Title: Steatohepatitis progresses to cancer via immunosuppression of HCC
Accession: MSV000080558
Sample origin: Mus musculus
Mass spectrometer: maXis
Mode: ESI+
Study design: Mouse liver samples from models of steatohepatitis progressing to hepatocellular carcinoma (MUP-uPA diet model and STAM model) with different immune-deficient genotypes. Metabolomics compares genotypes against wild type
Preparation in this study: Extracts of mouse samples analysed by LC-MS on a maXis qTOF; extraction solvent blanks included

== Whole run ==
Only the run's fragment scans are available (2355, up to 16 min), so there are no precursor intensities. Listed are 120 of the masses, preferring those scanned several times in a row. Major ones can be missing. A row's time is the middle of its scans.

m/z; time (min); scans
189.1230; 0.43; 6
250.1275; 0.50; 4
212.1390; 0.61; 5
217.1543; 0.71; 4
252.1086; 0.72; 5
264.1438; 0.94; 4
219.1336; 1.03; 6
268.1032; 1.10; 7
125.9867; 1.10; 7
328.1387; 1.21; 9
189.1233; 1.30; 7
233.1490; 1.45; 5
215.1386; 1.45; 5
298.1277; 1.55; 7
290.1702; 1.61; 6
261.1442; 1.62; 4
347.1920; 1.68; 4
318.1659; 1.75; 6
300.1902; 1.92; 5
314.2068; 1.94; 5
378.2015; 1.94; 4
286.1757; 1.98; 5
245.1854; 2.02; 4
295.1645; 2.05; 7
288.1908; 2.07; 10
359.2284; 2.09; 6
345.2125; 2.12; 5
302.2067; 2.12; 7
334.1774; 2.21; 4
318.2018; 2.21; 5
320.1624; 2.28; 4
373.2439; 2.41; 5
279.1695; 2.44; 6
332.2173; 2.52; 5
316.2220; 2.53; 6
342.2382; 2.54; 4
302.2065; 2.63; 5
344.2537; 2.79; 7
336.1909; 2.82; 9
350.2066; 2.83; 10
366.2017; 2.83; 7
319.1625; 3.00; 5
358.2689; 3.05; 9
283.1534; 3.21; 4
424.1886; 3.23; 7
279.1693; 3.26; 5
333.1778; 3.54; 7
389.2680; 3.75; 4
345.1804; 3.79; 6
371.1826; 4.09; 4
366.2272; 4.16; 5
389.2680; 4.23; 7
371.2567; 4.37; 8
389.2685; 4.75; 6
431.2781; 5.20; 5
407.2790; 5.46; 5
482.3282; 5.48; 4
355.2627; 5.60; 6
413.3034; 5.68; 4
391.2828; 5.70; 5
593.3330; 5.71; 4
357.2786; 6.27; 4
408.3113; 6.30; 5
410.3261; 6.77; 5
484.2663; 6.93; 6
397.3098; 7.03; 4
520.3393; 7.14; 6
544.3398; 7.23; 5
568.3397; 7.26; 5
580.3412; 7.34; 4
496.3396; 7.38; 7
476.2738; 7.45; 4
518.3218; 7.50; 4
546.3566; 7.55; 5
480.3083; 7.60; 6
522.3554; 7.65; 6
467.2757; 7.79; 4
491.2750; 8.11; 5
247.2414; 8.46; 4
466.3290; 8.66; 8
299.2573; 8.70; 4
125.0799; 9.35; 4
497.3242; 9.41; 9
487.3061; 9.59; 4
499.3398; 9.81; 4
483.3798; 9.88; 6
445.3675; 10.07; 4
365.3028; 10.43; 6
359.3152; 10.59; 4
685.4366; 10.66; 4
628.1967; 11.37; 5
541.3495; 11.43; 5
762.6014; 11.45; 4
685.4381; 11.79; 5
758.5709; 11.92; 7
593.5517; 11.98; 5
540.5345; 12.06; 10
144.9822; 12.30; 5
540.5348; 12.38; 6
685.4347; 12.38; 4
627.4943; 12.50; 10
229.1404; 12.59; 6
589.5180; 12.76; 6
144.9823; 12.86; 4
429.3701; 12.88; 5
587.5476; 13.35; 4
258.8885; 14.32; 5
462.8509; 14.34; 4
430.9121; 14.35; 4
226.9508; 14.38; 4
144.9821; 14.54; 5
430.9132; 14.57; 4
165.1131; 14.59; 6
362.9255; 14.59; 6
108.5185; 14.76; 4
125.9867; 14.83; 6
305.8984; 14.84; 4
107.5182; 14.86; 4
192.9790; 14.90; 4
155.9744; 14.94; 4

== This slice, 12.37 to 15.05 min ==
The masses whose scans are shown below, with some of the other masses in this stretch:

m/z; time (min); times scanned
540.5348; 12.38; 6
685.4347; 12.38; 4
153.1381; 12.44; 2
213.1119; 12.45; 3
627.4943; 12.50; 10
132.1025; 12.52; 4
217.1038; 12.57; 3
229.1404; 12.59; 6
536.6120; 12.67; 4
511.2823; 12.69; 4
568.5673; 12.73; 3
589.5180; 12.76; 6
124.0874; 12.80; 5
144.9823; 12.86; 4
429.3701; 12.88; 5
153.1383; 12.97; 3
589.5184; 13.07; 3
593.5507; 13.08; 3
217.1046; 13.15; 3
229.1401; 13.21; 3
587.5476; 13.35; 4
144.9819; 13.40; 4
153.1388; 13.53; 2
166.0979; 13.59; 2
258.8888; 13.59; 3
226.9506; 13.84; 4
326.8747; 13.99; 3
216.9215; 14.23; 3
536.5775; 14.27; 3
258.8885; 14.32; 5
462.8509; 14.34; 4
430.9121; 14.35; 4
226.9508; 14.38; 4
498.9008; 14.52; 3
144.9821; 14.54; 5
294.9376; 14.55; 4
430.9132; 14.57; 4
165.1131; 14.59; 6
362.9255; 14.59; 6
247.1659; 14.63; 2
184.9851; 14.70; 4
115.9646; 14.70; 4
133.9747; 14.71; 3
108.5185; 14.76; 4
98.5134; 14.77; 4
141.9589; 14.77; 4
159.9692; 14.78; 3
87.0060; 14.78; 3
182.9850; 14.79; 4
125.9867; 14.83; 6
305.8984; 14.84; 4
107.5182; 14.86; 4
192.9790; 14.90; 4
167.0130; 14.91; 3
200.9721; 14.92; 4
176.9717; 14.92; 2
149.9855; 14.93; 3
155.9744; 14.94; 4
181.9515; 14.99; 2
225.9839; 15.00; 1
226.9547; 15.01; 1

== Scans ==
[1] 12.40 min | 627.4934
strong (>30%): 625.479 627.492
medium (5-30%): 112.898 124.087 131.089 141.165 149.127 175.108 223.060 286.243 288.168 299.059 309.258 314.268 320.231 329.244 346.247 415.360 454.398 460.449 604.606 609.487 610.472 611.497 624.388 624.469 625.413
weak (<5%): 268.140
Precursor loses NH3 to 610.472, H2O to 609.487. Small ions: 141.165 C10H21+, 124.087 C6H10N3+. No formula scored well. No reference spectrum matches.

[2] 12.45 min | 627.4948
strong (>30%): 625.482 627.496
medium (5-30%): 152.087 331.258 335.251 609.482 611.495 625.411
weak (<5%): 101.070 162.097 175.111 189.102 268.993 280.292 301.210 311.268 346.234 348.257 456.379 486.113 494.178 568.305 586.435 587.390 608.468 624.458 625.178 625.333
Tentative composition C40H67O5+. This scan alone may not settle the call.

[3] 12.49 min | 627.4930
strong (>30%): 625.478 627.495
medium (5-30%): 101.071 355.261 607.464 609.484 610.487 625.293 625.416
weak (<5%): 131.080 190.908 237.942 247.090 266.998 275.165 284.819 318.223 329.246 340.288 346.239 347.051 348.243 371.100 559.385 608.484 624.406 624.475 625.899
Precursor loses H2O to 609.484. Tentative composition C38H68NaO5+. Another ion of the same compound would help confirm this.

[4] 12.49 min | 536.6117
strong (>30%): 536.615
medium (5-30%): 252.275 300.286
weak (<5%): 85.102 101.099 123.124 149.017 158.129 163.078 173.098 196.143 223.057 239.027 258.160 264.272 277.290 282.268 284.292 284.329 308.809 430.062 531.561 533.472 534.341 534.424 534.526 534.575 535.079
Tentative composition C37H78N+.

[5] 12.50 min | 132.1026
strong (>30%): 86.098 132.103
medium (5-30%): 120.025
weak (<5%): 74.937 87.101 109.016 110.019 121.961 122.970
Precursor loses CH2O2 to 86.098. Tentative composition C6H14NO2+. This scan alone may not settle the call.

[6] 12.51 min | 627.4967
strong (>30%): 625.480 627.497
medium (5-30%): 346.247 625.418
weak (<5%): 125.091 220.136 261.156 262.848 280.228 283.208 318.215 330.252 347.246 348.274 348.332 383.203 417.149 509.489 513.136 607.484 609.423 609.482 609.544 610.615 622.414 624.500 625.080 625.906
Tentative composition C38H68NaO5+. Another ion of the same compound would help confirm this.

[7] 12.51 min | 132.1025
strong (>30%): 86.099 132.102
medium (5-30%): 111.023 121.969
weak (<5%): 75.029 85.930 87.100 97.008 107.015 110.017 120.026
Precursor loses CH2O2 to 86.099. The ion is C6H14NO2+. This scan alone may not settle the call.

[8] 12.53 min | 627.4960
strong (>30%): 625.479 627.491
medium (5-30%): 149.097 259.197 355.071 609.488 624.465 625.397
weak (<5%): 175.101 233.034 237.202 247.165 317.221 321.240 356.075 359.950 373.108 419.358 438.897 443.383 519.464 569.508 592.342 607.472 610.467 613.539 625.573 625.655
Precursor loses H2O to 609.488. Small ions: 149.097 C10H13O+. Formula candidates: C35H67N2O7+ 0.30. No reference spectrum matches.

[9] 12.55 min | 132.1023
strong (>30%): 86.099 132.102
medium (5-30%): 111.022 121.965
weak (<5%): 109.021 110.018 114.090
The ion is C6H14NO2+. This scan alone may not settle the call.

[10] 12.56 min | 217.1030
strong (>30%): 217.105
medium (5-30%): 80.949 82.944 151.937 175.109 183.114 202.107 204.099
Reads as inorganic or metal-containing ion. This scan alone may not settle the call.

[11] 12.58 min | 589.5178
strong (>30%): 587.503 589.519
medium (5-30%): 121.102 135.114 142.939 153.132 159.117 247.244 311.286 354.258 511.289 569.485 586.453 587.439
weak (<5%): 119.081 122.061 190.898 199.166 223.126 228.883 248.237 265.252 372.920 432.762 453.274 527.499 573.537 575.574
Assigned ions: 265.252 C18H33O+, 159.117 C12H15+, 121.102 C9H13+. Tentative composition C38H69O4+.

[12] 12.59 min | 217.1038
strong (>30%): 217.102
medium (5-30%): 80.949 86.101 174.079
Reads as inorganic or metal-containing ion. This scan alone may not settle the call.

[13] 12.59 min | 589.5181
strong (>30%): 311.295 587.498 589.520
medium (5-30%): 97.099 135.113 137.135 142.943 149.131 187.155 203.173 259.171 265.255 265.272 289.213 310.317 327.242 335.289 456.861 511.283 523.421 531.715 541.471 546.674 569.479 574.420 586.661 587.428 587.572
Assigned product ions: 311.295 C20H39O2+, 265.255 C18H33O+, 259.171 C17H23O2+. Tentative composition C38H69O4+.

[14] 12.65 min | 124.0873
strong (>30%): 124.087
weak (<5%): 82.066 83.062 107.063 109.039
Tentative composition C6H10N3+.

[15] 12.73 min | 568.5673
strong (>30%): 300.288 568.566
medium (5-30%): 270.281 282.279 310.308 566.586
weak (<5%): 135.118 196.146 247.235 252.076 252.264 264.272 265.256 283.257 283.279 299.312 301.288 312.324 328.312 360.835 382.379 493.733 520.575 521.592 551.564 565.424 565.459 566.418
Tentative composition C36H74NO3+. This scan alone may not settle the call.

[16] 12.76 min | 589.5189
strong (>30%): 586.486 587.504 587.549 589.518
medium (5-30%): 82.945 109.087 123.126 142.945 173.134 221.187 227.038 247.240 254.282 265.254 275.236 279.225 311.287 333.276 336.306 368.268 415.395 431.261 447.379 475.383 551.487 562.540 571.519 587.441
Assigned ions: 415.395 C29H51O+, 265.254 C18H33O+, 173.134 C13H17+. Tentative composition C38H69O4+.

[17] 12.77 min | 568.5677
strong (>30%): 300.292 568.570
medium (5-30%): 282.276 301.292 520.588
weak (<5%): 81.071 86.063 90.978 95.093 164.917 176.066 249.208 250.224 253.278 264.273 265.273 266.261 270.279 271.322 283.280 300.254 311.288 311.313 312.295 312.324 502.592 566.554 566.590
Peaks explained: 300.292 C18H38NO2+, 300.254 C17H34NO3+, 270.279 C17H36NO+. Tentatively the lipid Cer 36:0;O2 (C36H73NO3, [M+H]+).

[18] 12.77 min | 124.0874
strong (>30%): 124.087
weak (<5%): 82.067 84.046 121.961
Tentative composition C6H10N3+. This scan alone may not settle the call.

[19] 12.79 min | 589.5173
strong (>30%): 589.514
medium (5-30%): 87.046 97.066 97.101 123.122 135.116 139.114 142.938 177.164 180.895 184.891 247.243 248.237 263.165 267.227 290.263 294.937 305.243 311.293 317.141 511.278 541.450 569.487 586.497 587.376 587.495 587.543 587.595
Small ions: 135.116 C10H15+, 97.101 C7H13+, 97.066 C6H9O+. No formula scored well. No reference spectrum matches.

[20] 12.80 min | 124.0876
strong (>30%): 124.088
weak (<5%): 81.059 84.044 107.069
The ion is C6H10N3+. This scan alone may not settle the call.

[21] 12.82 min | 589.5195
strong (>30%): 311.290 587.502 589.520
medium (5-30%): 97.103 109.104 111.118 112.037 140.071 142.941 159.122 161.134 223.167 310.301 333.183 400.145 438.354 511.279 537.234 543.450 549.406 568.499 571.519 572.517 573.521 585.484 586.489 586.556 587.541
Tentative composition C38H69O4+. This scan alone may not settle the call.

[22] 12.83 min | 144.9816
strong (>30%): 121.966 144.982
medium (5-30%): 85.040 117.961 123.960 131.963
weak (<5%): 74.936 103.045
Reads as inorganic or metal-containing ion.

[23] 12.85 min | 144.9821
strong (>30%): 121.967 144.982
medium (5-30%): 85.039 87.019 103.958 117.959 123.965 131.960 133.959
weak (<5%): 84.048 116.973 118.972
Reads as inorganic or metal-containing ion.

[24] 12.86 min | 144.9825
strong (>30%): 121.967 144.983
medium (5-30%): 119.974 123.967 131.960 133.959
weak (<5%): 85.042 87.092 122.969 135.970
Reads as inorganic or metal-containing ion.

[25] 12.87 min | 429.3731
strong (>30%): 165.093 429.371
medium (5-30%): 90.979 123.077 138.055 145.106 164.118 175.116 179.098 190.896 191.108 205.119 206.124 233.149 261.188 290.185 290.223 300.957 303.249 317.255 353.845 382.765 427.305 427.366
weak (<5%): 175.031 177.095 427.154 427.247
The ion is C29H49O2+. This scan alone may not settle the call.

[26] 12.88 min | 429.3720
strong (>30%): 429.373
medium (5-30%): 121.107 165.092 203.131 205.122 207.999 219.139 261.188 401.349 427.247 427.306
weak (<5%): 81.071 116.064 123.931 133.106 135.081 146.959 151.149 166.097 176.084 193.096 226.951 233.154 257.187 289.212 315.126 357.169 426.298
Fragment formulas: 233.154 C15H21O2+, 219.139 C14H19O2+, 205.122 C13H17O2+, 165.092 C10H13O2+, 151.149 C11H19+, 135.081 C9H11O+. The ion is C29H49O2+.

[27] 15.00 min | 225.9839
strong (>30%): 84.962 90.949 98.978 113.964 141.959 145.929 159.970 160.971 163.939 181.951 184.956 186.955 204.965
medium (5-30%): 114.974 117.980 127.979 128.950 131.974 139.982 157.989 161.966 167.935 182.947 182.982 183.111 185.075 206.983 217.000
Reads as inorganic or metal-containing ion.

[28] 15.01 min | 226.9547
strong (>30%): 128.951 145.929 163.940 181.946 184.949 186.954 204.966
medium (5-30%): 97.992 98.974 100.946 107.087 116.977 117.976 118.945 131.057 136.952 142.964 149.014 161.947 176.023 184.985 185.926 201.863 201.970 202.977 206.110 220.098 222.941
Reads as inorganic or metal-containing ion.

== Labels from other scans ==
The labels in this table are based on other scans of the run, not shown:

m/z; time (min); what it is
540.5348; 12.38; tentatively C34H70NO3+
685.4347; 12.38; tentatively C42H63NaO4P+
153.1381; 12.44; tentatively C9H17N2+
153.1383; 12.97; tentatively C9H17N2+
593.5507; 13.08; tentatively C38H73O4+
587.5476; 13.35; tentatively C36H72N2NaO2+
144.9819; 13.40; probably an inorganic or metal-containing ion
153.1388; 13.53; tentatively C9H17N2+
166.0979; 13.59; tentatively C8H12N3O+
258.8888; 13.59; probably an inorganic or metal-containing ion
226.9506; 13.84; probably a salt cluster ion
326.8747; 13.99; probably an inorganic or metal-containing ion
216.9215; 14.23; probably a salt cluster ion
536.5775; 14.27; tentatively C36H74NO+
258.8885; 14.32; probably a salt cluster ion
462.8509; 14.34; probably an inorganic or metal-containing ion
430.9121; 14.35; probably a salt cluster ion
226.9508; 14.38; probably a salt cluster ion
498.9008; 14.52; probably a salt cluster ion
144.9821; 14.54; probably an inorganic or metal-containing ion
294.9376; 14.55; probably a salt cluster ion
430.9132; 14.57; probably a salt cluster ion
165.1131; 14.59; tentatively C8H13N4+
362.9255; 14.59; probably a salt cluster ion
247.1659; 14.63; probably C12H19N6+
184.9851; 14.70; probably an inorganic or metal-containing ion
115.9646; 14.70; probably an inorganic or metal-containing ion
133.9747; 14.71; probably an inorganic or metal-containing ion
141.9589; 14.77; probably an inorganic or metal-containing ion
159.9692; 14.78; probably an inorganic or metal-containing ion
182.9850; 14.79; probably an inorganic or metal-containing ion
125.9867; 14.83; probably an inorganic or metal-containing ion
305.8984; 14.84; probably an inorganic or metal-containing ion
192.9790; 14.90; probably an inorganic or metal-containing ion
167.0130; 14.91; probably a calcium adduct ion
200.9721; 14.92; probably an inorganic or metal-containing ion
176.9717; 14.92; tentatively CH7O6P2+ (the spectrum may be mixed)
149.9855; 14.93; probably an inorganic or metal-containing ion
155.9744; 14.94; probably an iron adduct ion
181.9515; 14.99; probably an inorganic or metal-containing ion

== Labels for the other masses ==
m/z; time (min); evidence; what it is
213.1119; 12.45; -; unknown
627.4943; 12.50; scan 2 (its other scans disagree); tentatively C40H67O5+
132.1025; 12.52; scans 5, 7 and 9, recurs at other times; tentatively C6H14NO2+ (perhaps background, or a peak's tail)
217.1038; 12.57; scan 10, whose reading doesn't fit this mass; unknown
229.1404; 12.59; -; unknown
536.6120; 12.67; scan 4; tentatively C37H78N+
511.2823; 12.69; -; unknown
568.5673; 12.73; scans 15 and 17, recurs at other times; tentatively Cer 36:0;O2, C36H73NO3 [M+H]+ (perhaps background, or a peak's tail)
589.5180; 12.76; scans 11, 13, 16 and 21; tentatively C38H69O4+
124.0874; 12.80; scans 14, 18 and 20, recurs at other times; tentatively C6H10N3+ (perhaps background, or a peak's tail)
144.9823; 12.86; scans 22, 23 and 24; probably an inorganic or metal-containing ion
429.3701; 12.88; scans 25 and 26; probably C29H49O2+
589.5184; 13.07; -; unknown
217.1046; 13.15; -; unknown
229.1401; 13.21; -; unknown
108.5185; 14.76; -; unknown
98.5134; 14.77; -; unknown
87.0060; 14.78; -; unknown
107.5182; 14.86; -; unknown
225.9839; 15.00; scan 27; probably an inorganic or metal-containing ion
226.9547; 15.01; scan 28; probably an inorganic or metal-containing ion